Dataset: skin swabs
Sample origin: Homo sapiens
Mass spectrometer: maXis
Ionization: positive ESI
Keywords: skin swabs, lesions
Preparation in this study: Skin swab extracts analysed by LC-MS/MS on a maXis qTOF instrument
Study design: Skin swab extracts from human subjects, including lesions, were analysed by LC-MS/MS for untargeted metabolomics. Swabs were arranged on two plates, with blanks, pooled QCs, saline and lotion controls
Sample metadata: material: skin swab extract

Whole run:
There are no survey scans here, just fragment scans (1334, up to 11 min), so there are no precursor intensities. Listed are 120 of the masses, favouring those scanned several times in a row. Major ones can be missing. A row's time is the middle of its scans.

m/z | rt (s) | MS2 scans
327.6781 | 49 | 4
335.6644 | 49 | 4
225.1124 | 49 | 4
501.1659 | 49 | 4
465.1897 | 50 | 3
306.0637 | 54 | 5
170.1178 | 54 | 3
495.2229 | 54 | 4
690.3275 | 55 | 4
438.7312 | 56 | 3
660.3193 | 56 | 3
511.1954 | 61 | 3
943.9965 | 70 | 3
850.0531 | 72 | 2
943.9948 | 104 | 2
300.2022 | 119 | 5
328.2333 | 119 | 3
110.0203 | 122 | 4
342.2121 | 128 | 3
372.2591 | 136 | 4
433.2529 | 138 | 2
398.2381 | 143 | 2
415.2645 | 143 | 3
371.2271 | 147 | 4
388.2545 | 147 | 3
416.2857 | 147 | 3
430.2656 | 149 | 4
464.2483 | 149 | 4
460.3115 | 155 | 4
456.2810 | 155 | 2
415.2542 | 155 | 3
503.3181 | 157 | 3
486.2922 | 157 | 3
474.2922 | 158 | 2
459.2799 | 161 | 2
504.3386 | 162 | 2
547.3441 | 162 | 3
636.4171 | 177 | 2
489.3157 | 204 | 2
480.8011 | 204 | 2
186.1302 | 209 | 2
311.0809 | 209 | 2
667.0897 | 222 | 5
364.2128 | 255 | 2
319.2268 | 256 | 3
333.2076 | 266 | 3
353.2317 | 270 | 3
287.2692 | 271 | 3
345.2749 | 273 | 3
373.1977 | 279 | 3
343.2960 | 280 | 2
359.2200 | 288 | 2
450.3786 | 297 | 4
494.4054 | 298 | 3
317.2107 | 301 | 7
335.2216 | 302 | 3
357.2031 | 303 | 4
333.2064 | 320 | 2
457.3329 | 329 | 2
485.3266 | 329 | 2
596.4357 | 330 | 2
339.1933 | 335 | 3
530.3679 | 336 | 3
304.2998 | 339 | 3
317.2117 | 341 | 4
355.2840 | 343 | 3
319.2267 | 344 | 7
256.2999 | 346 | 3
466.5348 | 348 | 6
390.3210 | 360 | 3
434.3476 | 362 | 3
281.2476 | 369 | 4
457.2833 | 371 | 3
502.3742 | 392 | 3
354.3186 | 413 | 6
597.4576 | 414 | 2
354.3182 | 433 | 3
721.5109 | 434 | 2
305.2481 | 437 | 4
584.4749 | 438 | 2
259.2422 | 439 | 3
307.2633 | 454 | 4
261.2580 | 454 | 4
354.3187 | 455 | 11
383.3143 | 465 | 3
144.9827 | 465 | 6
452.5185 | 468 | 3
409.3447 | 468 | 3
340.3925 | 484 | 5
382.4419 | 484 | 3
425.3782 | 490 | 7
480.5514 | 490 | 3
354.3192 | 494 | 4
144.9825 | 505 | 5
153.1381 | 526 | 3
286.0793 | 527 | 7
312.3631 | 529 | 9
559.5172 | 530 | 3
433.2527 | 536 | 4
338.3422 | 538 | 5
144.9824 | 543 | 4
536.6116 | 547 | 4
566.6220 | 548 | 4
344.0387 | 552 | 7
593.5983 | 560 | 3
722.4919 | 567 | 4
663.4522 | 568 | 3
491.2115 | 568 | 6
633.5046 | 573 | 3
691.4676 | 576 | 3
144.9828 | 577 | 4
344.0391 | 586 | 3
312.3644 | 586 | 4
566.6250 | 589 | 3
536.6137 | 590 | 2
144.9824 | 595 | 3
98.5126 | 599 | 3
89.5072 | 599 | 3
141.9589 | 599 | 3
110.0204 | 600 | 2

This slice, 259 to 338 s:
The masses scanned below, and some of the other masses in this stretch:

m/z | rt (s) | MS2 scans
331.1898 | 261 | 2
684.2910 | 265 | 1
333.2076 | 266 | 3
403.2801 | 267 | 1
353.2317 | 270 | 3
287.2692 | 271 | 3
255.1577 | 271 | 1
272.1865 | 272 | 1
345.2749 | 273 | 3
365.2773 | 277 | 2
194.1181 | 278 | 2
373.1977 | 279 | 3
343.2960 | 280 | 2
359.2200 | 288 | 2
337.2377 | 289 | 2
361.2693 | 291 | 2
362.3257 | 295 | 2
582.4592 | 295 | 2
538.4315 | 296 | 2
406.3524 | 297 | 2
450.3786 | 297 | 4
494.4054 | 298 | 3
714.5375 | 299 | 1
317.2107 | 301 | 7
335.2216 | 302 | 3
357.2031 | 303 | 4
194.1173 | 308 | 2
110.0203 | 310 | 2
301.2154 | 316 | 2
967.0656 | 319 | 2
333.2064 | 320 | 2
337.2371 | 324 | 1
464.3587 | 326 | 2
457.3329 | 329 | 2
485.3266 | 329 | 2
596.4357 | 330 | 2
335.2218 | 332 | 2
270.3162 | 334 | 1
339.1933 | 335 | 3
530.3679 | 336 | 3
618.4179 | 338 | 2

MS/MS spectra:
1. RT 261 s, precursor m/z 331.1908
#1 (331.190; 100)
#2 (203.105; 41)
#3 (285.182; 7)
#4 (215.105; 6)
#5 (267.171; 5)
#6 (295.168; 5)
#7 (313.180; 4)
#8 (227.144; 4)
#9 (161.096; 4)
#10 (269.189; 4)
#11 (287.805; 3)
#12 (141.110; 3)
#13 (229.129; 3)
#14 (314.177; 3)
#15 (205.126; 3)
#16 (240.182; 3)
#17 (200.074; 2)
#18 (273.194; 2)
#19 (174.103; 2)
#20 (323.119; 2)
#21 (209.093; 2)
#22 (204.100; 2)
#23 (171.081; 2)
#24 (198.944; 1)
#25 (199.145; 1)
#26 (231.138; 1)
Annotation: Neutral losses: H2O to 313.180, 2 H2O to 295.168. Likely formula C20H26O4 ([M+H]+, ion C20H27O4+).

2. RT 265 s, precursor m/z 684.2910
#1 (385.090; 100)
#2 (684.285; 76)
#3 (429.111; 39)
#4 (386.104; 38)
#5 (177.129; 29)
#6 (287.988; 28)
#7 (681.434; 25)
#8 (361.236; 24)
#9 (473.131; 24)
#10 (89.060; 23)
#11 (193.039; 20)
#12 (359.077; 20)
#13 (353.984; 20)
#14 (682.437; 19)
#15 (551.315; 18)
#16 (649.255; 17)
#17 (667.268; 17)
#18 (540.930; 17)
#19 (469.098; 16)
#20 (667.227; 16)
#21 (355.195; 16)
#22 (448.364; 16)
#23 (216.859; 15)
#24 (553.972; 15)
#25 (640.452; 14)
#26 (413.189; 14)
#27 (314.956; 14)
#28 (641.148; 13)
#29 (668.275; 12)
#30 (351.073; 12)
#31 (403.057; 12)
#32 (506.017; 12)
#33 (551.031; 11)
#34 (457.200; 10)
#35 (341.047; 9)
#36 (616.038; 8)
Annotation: Neutral losses: NH3 to 667.268, H2O + NH3 to 649.255. Small ions: 89.060 C4H9O2+. Possible markers: 89.060 (polyethylene glycol unit). Formula candidates: C38H42N3O9+, score 0.13. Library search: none.

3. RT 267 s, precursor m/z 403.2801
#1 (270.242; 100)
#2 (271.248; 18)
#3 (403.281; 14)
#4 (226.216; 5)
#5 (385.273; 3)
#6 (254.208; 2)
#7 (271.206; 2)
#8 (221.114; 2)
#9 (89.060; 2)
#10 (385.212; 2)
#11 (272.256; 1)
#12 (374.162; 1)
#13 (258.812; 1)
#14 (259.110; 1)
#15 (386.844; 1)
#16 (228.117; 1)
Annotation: Tentative composition C20H39N2O6+.
Possible structures for C20H38N2O6 [M+H]+ (probability): 43% CCCCCCCCCCCC(=O)N(CCO)CCN(CC(=O)O)CC(=O)O; 57% none of these

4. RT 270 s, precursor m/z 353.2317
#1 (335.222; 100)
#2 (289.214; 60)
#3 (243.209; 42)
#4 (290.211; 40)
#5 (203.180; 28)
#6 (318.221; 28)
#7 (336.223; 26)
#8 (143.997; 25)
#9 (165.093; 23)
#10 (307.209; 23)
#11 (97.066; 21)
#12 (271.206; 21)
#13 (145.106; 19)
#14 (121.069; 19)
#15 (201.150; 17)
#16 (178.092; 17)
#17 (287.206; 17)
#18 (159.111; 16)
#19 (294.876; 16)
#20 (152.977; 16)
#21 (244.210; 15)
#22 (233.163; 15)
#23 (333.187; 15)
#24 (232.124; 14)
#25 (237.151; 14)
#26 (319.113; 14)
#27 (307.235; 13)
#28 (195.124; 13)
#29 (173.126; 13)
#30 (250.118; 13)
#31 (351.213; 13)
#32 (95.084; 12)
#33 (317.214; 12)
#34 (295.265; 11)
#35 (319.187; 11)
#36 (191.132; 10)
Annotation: Composition C20H33O5+; not identified further.
Possible structures for C20H32O5 [M+H]+ (probability): 10% Prostaglandin H2, CCCCCC(O)C=CC1C2CC(OO2)C1CC=CCCCC(=O)O; 4% CC1(C(=O)O)CCCC2(C)C3CCC4(O)CC3(CCC12)CC4(O)CO; 86% none of these

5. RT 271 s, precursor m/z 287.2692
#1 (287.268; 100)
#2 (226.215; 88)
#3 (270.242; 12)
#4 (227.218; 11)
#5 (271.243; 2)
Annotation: Likely formula C16H34N2O2 ([M+H]+, ion C16H35N2O2+).
Possible structures for C16H34N2O2 [M+H]+ (probability): 47% N-[2-(2-hydroxyethylamino)ethyl]dodecanamide, CCCCCCCCCCCC(=O)NCCNCCO; 5% N-(2-aminoethyl)-N-(2-hydroxyethyl)dodecanamide, CCCCCCCCCCCC(=O)N(CCN)CCO; 48% none of these

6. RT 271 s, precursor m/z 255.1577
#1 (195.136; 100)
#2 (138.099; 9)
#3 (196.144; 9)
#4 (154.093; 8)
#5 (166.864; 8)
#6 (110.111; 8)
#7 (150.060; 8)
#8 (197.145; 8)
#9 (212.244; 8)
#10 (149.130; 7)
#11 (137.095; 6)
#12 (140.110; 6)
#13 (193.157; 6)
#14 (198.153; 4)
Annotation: Neutral losses: C2H4O2 to 195.136. Formula candidates: C14H23O4+, score 0.20. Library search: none.

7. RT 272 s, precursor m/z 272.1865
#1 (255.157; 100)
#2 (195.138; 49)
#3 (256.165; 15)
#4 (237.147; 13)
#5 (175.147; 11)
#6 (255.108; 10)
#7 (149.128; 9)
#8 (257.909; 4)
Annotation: Tentative composition C14H26NO4+.

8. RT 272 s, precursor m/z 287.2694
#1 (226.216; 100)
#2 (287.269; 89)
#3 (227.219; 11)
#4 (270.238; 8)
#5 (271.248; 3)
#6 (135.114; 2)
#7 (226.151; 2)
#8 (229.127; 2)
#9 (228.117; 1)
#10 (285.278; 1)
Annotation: Likely formula C16H34N2O2 ([M+H]+, ion C16H35N2O2+).
Possible structures for C16H34N2O2 [M+H]+ (probability): 39% N-[2-(2-hydroxyethylamino)ethyl]dodecanamide, CCCCCCCCCCCC(=O)NCCNCCO; 61% none of these

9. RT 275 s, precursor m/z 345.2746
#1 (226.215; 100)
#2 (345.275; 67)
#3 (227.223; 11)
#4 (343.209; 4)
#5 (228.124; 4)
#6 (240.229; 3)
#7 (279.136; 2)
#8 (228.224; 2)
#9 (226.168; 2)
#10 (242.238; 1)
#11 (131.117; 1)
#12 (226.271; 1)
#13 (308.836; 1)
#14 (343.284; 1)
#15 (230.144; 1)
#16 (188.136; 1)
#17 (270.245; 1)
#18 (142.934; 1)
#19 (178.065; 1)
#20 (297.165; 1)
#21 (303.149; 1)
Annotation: [M+H]+ of C18H36N2O4; a weak lead is CCCCCCCCCCCC(=O)NCCN(CCO)CC(=O)O or something close to it. Likely class: Carboxylic acids and derivatives.

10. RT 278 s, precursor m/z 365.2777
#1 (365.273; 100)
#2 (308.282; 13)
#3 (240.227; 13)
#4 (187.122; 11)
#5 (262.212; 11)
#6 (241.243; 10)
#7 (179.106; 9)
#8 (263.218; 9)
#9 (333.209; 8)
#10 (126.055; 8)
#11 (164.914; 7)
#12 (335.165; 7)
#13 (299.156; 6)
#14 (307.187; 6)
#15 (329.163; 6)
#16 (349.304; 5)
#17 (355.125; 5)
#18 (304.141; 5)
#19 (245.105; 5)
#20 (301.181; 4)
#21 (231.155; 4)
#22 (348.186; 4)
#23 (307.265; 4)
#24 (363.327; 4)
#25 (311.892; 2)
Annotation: Lauramidopropyl betaine, CCCCCCCCCCCC(=O)NCCC[N+](C)(C)CC(=O)[O-] or a close isomer (C19H38N2O3, [M+Na]+).

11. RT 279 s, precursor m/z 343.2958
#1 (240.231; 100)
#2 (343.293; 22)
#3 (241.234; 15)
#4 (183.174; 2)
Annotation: Comes out with scan 10, and together they fit one molecule, C19H38N2O3, as [M+Na]+ there and [M+H]+ here. So this ion is probably C19H39N2O3+.

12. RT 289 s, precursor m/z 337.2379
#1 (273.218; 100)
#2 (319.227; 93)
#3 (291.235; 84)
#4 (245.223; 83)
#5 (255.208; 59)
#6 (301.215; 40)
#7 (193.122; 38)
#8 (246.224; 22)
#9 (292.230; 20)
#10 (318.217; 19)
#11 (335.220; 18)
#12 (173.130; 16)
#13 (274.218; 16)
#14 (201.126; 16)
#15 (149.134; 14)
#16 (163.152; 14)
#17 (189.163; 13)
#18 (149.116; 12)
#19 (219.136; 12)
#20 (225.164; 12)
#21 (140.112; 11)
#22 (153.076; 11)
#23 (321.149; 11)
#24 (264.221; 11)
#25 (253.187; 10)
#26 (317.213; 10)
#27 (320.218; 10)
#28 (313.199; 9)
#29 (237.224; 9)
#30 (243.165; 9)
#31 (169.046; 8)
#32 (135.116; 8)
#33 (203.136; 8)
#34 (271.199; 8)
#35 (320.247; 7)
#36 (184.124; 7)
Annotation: Likely formula C20H32O4 ([M+H]+, ion C20H33O4+).

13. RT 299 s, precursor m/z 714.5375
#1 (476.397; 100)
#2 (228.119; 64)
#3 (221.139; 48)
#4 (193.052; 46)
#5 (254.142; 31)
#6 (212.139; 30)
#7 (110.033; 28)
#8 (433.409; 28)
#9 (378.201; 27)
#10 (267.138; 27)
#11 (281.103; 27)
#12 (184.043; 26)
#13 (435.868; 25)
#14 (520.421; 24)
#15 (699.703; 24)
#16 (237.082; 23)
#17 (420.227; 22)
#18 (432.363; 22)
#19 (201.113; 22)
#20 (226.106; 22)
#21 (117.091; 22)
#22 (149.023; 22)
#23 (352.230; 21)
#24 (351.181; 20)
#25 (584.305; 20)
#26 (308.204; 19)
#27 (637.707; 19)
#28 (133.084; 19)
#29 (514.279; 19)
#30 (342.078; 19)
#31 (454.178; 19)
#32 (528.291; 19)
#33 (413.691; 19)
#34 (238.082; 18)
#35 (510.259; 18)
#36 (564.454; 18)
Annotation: Small ions: 110.033 C4H4N3O+. Formula candidates: C38H78NNaO7P+, score 0.12. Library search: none.

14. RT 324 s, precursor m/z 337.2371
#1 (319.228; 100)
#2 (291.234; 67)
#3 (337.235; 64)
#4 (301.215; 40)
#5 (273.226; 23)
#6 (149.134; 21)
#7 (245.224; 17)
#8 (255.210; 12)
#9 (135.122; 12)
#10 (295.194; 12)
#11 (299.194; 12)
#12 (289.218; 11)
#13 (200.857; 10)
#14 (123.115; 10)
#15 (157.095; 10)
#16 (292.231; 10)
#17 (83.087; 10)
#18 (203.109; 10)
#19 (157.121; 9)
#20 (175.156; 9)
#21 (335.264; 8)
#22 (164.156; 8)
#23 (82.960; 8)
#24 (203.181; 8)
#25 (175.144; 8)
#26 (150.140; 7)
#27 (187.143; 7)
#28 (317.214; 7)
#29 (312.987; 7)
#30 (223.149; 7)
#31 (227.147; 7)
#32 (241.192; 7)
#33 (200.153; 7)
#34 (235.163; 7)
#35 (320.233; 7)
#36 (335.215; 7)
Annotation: Composition C20H33O4+; not identified further.

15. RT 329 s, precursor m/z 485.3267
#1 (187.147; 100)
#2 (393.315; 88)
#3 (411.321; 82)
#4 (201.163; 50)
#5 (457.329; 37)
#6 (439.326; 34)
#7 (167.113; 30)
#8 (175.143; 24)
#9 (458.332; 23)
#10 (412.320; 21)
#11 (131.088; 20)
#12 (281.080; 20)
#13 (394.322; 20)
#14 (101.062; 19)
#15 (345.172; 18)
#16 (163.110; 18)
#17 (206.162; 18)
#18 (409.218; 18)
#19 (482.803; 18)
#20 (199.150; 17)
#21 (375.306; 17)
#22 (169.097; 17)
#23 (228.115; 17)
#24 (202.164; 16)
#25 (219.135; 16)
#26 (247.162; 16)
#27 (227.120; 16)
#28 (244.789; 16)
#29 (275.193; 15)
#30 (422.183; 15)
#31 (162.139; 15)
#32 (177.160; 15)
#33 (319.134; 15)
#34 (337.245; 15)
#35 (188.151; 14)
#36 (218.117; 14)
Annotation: Composition C30H45O5+; not identified further.

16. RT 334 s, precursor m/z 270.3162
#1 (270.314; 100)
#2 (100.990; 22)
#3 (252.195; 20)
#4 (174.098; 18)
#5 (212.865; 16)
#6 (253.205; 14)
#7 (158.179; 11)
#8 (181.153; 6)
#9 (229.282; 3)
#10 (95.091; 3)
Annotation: Tentative composition C18H40N+. A better scan would help confirm this. Much of the strong signal is not assigned to this ion.

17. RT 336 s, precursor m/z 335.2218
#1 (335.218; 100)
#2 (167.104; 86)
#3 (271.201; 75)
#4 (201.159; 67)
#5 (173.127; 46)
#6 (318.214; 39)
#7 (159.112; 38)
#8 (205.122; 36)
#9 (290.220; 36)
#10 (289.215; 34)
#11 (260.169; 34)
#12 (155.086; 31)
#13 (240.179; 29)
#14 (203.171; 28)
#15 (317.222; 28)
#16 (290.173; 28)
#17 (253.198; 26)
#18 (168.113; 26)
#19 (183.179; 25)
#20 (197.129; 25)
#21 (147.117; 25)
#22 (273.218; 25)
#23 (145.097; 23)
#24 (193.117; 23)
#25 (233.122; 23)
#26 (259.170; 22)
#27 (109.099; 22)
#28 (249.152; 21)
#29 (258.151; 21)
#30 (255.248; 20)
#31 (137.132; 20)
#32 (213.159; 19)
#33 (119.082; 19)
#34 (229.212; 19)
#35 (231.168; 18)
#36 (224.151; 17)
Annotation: Neutral losses: CH2O2 to 289.215. Tentative composition C20H31O4+. Much of the strong signal is not assigned to this ion.

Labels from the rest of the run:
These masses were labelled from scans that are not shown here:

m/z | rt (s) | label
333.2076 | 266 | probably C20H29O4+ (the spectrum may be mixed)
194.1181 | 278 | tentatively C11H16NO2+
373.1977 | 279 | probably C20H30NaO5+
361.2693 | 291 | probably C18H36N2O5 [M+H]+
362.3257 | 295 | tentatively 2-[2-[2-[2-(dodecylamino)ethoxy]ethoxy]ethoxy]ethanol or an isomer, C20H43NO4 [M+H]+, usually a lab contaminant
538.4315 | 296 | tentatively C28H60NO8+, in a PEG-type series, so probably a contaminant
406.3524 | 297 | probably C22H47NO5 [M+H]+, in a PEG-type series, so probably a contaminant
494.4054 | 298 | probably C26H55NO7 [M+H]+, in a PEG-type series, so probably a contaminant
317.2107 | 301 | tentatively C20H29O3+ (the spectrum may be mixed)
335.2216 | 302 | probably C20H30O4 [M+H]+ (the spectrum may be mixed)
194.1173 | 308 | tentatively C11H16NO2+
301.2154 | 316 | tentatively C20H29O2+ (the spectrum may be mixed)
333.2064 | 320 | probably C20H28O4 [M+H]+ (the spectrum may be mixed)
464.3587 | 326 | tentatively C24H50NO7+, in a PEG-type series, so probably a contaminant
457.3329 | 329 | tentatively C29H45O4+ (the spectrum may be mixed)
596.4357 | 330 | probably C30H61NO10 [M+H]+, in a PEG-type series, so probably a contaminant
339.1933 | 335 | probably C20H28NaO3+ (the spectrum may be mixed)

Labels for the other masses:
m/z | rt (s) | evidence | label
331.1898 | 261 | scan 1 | probably C20H26O4 [M+H]+
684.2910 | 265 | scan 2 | unlabelled
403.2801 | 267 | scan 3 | tentatively C20H39N2O6+
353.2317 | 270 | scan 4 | C20H33O5+
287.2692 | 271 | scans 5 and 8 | probably C16H34N2O2 [M+H]+
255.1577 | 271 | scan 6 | unlabelled
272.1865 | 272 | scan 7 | tentatively C14H26NO4+
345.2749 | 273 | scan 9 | tentatively CCCCCCCCCCCC(=O)NCCN(CCO)CC(=O)O or an isomer, C18H36N2O4 [M+H]+, usually a lab contaminant
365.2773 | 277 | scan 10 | likely Lauramidopropyl betaine or an isomer, C19H38N2O3 [M+Na]+, usually a lab contaminant
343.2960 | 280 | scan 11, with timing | probably [M+H]+ of the molecule that gives 365.2773 (likely Lauramidopropyl betaine or an isomer), usually a lab contaminant
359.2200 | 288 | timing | probably [M+Na]+ of the molecule that gives 337.2377 (C20H32O4)
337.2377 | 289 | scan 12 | probably C20H32O4 [M+H]+
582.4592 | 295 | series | probably a PEG-type polymer or detergent, in a series with steps of C2H4O
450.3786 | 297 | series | probably a PEG-type polymer or detergent, in a series with steps of C2H4O
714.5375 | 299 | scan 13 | unlabelled
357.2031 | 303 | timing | probably [M+Na]+ of the molecule that gives 335.2216 (C20H30O4)
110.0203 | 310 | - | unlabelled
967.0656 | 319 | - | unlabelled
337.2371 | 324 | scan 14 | C20H33O4+
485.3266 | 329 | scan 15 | C30H45O5+
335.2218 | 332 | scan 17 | tentatively C20H31O4+ (the spectrum may be mixed)
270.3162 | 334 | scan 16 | tentatively C18H40N+ (the spectrum may be mixed)
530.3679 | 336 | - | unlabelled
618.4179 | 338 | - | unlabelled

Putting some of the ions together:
- At 277 s, 2 masses probably come from one molecule, likely Lauramidopropyl betaine or an isomer (C19H38N2O3), usually a lab contaminant: 365.2773 [M+Na]+ and 343.2960 [M+H]+.
- At 289 s, 2 masses probably come from one molecule, C20H32O4: 337.2377 [M+H]+ and 359.2200 [M+Na]+.
- At 302 s, 2 masses probably come from one molecule, C20H30O4: 335.2216 [M+H]+ and 357.2031 [M+Na]+.